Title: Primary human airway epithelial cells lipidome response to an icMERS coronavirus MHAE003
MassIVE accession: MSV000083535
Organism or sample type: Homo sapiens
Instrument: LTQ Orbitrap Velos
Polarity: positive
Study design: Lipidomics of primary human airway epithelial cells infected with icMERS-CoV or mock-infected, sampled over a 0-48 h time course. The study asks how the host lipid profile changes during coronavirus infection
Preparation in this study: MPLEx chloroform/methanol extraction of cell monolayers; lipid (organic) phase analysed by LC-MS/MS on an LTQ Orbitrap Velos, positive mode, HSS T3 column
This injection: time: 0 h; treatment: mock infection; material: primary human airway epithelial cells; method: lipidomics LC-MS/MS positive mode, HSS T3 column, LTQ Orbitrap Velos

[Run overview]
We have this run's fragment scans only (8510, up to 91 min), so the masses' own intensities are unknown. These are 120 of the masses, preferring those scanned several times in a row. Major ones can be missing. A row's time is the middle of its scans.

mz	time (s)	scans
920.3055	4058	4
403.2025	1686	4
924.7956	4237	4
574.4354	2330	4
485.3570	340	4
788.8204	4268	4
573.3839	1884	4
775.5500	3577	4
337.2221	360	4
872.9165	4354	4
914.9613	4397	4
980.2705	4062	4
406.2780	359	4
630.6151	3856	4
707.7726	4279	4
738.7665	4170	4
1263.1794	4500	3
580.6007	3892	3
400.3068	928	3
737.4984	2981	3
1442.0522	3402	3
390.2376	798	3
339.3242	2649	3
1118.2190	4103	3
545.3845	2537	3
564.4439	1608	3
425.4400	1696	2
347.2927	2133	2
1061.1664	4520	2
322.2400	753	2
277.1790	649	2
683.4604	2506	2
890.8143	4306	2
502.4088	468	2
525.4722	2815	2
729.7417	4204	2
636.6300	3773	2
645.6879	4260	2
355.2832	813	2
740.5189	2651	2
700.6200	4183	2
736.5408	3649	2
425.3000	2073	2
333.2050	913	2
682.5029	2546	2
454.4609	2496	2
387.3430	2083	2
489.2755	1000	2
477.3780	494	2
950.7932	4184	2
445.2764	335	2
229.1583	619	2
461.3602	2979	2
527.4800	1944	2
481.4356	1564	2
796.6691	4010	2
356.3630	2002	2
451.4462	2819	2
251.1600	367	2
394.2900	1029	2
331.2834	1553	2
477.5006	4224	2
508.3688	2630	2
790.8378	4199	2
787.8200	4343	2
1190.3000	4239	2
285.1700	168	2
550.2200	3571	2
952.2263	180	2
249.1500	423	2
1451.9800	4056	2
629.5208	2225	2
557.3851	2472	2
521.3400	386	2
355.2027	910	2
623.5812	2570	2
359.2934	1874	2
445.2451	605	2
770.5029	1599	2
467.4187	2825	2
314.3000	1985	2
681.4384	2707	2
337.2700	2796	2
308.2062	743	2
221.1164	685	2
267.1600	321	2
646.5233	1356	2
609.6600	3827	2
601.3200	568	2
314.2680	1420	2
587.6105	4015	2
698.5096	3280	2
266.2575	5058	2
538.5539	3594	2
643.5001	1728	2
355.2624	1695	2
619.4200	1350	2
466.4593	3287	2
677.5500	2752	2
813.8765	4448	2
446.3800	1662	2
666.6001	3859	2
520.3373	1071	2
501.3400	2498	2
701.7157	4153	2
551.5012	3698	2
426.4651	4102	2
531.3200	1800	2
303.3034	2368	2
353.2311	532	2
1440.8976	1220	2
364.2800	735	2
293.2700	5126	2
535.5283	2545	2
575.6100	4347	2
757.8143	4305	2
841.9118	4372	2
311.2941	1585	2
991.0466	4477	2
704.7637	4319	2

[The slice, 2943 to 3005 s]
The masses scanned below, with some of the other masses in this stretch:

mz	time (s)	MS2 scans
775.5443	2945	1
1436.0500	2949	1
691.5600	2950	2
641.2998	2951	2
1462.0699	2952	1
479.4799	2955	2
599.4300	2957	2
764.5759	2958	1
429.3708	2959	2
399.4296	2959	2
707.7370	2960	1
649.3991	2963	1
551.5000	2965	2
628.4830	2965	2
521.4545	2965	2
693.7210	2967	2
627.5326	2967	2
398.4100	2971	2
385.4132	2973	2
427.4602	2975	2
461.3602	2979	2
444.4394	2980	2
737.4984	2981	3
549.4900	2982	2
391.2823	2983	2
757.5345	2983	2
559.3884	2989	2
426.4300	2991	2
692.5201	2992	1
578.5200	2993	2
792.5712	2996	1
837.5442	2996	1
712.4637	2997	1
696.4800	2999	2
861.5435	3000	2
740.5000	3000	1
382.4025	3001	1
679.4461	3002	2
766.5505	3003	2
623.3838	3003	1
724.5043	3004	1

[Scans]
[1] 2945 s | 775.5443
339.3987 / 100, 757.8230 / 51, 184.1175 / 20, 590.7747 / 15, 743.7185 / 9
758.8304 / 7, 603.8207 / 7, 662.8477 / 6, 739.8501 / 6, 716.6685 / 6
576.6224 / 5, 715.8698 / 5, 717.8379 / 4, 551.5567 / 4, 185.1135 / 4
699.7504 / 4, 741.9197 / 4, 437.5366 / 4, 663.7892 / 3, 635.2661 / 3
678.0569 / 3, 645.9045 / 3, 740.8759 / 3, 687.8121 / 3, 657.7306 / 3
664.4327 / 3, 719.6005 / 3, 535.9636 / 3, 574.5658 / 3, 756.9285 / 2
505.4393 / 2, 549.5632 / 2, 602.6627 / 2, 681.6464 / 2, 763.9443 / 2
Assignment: C42H80O10P+; most likely C42H79O10P as [M+H]+. No structure assigned. Likely class: Glycerophospholipids. This scan alone may not settle the call.
Peak assignments:
339.3987 C24H51+
551.5567 C40H71+

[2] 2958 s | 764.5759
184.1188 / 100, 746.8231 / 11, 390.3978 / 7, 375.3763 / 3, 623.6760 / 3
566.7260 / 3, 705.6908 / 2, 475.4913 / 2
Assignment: Ion formula probably C41H83NO9P+. This scan alone may not settle the call. Some main peaks are unassigned, so the spectrum may be mixed.

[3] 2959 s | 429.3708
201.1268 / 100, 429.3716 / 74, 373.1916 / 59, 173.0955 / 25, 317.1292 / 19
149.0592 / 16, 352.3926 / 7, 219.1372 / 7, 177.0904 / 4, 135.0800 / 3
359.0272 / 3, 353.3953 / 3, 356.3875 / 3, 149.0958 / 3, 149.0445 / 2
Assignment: Ion formula probably C29H49O2+.
Peak assignments:
149.0592 C9H9O2+
173.0955 C12H13O+
201.1268 C14H17O+
219.1372 C14H19O2+
429.3716 C29H49O2+ (precursor)

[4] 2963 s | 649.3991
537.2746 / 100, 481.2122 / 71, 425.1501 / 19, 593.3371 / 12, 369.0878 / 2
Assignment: Mass differences fit C4H8 to 593.3371. Tentative formulas, best first: C40H58O5P+, score 0.19.

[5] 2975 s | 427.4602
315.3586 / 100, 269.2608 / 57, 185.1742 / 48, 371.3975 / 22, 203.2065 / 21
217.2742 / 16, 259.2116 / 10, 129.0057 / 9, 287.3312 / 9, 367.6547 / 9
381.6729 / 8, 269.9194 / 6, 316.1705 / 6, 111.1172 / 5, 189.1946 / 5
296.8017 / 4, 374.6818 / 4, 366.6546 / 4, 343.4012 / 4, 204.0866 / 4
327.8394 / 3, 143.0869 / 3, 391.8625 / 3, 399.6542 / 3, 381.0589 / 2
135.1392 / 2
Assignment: Mass differences fit C4H8 to 371.3975. Fragments with one fitting formula: 111.1172 C8H15+.

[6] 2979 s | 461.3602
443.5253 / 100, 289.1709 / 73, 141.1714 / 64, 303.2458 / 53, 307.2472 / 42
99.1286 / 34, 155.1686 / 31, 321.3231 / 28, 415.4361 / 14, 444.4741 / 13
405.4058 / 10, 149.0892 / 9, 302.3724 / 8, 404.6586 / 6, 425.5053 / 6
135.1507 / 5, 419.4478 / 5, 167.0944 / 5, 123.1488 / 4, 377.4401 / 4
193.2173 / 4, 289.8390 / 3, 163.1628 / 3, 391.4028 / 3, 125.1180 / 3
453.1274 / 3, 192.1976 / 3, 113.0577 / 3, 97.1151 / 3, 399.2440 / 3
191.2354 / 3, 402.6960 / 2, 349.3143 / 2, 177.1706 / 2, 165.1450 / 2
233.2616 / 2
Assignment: The ion is C29H49O4+. This scan alone may not settle the call. Some main peaks are unassigned, so the spectrum may be mixed.

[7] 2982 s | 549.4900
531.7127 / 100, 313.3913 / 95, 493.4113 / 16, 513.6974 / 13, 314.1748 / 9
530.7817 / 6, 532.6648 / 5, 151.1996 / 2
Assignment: The ion is C35H65O4+. This scan alone may not settle the call. Some main peaks are unassigned, so the spectrum may be mixed.

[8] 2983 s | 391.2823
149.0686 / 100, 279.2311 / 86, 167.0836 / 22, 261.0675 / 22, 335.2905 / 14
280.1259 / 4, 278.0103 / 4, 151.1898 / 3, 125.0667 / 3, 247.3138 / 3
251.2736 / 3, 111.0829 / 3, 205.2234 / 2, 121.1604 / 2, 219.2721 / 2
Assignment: Ion formula probably C24H39O4+. This scan alone may not settle the call. Some main peaks are unassigned, so the spectrum may be mixed.

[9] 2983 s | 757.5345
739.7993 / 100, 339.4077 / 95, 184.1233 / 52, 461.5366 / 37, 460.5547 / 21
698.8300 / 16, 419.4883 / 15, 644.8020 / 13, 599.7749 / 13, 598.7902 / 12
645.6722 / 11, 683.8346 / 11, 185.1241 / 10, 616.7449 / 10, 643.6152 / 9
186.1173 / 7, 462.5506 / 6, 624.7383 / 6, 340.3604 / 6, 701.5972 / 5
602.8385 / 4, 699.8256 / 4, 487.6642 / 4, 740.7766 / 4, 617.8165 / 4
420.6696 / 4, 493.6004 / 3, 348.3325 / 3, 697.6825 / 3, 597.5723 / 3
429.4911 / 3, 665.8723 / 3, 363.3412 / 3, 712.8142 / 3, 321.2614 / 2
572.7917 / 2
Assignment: Ion formula probably C42H78O9P+. This scan alone may not settle the call. Some main peaks are unassigned, so the spectrum may be mixed.

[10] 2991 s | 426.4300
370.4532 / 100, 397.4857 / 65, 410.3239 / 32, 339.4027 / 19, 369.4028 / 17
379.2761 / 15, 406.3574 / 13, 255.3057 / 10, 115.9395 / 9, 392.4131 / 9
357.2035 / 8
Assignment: The ion is C27H56NO2+. This scan alone may not settle the call. Some main peaks are unassigned, so the spectrum may be mixed.

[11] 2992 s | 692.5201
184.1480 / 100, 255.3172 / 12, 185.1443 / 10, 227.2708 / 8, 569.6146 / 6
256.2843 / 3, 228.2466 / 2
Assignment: Ion formula probably C37H75NO8P+. This scan alone may not settle the call. Some main peaks are unassigned, so the spectrum may be mixed.

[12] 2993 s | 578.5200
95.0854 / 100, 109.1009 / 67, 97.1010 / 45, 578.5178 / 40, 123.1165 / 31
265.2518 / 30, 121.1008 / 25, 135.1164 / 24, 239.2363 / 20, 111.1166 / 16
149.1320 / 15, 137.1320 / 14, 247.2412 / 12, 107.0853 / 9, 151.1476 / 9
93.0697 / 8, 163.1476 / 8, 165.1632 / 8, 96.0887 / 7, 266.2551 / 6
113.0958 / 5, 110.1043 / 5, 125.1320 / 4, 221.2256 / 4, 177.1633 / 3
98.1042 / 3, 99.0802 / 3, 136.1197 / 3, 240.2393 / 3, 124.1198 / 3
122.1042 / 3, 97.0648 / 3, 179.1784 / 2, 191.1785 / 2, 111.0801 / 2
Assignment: Ion formula probably C37H69O4+.

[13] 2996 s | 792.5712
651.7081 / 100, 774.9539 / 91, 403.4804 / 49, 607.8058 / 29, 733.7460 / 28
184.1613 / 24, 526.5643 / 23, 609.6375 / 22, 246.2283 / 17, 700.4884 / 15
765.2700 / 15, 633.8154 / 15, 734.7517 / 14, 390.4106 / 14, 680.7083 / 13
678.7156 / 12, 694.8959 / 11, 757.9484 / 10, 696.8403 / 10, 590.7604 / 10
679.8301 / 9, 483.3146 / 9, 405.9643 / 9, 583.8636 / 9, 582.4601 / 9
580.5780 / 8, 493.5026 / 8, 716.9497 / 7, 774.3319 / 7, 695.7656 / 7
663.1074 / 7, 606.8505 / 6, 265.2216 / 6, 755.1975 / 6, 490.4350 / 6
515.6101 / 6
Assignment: Ion formula probably C42H83NO10P+. Some main peaks are unassigned, so the spectrum may be mixed.

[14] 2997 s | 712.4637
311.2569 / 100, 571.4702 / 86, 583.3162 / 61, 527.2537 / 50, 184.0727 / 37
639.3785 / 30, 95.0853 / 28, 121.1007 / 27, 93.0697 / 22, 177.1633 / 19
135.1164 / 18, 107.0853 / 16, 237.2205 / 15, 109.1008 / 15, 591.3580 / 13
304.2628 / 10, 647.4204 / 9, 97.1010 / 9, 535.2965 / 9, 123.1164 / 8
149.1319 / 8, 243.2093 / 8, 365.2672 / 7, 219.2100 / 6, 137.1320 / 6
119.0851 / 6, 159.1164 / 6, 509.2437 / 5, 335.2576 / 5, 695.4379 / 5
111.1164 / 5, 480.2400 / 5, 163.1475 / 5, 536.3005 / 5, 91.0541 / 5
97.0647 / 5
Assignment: Fragments with one fitting formula: 159.1164 C12H15+, 149.1319 C11H17+, 137.1320 C10H17+, 135.1164 C10H15+, 123.1164 C9H15+, 121.1007 C9H13+, 119.0851 C9H11+, 111.1164 C8H15+, 109.1008 C8H13+, 107.0853 C8H11+, 97.1010 C7H13+, 95.0853 C7H11+, 93.0697 C7H9+. Tentative formulas, best first: C44H62N3O5+, score 0.12.

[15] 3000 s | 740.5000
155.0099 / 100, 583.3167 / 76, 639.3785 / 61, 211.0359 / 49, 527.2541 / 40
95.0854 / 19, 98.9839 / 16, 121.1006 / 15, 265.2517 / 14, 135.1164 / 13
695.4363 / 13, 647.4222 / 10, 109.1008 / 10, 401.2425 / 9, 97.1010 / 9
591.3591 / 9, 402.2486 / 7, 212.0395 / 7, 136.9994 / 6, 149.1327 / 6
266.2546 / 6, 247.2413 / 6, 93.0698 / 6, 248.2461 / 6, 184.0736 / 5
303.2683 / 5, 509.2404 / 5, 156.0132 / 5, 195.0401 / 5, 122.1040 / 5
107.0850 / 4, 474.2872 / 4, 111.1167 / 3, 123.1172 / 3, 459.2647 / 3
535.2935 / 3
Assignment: Fragments with one fitting formula: 149.1327 C11H17+, 135.1164 C10H15+, 121.1006 C9H13+, 109.1008 C8H13+, 97.1010 C7H13+, 95.0854 C7H11+, 93.0698 C7H9+.

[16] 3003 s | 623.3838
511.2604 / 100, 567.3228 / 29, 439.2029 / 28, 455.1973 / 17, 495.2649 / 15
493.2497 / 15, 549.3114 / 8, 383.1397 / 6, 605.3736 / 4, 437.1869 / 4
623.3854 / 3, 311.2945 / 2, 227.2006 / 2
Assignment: Mass differences fit C4H8 to 567.3228. Tentative formulas, best first: C45H51O2+, score 0.38; C38H56O5P+, score 0.28.

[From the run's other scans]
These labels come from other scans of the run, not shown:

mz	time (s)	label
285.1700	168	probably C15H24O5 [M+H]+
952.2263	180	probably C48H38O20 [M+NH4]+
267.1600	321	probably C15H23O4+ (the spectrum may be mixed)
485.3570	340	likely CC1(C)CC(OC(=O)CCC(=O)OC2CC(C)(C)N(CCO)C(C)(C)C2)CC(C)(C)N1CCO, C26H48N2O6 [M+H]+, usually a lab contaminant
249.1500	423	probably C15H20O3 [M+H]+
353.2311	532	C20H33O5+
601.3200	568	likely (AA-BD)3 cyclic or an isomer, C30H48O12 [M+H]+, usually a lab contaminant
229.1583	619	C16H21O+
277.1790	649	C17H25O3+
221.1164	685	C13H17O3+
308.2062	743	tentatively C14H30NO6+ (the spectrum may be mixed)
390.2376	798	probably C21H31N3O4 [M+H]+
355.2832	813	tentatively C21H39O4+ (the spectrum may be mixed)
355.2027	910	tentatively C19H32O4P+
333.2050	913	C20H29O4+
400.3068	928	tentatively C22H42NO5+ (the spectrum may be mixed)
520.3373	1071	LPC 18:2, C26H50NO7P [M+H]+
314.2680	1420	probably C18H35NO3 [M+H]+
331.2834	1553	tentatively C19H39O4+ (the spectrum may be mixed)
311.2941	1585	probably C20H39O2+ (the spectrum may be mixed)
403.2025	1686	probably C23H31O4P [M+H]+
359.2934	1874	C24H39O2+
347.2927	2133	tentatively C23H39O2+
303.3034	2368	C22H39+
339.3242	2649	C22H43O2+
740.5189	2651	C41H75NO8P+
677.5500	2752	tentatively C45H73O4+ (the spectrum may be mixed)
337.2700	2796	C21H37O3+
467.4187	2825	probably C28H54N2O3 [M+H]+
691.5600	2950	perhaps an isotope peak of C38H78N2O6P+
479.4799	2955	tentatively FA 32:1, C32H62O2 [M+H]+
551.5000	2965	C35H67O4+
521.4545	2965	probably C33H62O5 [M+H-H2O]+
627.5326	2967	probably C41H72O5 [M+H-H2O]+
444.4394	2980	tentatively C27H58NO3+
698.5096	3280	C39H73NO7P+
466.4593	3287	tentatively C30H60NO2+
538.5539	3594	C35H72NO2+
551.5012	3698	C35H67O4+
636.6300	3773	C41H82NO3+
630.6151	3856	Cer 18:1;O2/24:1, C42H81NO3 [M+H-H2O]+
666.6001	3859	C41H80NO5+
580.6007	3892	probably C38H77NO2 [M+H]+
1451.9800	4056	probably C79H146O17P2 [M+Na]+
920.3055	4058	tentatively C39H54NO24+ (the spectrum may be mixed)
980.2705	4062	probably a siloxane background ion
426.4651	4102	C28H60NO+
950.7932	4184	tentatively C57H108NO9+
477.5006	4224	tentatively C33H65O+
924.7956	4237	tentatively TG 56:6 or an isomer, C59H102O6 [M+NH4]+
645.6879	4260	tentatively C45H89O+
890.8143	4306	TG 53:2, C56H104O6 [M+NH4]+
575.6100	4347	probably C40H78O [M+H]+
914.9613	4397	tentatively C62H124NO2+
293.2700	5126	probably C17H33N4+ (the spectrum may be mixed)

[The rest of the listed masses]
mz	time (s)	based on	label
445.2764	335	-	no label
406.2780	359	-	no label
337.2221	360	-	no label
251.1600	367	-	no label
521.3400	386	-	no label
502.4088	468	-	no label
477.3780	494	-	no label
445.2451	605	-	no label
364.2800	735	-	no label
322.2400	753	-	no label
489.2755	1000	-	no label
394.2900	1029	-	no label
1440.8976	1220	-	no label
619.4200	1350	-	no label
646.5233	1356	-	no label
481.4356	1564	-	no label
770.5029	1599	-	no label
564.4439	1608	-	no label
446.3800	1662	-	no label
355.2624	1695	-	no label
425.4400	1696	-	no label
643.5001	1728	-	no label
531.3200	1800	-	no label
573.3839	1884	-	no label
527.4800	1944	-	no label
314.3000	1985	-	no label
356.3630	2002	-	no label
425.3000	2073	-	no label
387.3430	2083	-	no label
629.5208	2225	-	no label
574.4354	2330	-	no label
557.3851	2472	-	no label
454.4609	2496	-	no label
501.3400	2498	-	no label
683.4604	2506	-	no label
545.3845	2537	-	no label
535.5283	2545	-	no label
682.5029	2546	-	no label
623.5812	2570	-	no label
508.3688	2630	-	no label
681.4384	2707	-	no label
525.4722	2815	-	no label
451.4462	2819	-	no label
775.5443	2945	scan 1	probably C42H79O10P [M+H]+
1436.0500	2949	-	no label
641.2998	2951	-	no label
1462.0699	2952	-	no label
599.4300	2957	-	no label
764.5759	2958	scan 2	tentatively C41H83NO9P+ (the spectrum may be mixed)
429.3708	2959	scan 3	tentatively C29H49O2+
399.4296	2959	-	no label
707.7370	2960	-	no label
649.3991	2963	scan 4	no label
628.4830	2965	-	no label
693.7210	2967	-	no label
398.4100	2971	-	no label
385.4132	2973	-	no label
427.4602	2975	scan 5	no label
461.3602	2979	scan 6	probably C29H49O4+ (the spectrum may be mixed)
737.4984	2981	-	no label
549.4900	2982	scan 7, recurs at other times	probably C35H65O4+ (the spectrum may be mixed) (perhaps background, or a peak's tail)
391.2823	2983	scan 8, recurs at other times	tentatively C24H39O4+ (the spectrum may be mixed) (perhaps background, or a peak's tail)
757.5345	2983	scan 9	tentatively C42H78O9P+ (the spectrum may be mixed)
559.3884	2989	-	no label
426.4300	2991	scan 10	probably C27H56NO2+ (the spectrum may be mixed)
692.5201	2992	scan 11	tentatively C37H75NO8P+ (the spectrum may be mixed)
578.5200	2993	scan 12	perhaps an isotope peak of C37H69O4+
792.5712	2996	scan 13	tentatively C42H83NO10P+ (the spectrum may be mixed)
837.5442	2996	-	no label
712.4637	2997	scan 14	no label
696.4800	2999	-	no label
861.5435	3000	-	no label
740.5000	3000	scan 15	no label
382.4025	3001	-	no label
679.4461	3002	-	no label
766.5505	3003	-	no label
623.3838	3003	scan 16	no label
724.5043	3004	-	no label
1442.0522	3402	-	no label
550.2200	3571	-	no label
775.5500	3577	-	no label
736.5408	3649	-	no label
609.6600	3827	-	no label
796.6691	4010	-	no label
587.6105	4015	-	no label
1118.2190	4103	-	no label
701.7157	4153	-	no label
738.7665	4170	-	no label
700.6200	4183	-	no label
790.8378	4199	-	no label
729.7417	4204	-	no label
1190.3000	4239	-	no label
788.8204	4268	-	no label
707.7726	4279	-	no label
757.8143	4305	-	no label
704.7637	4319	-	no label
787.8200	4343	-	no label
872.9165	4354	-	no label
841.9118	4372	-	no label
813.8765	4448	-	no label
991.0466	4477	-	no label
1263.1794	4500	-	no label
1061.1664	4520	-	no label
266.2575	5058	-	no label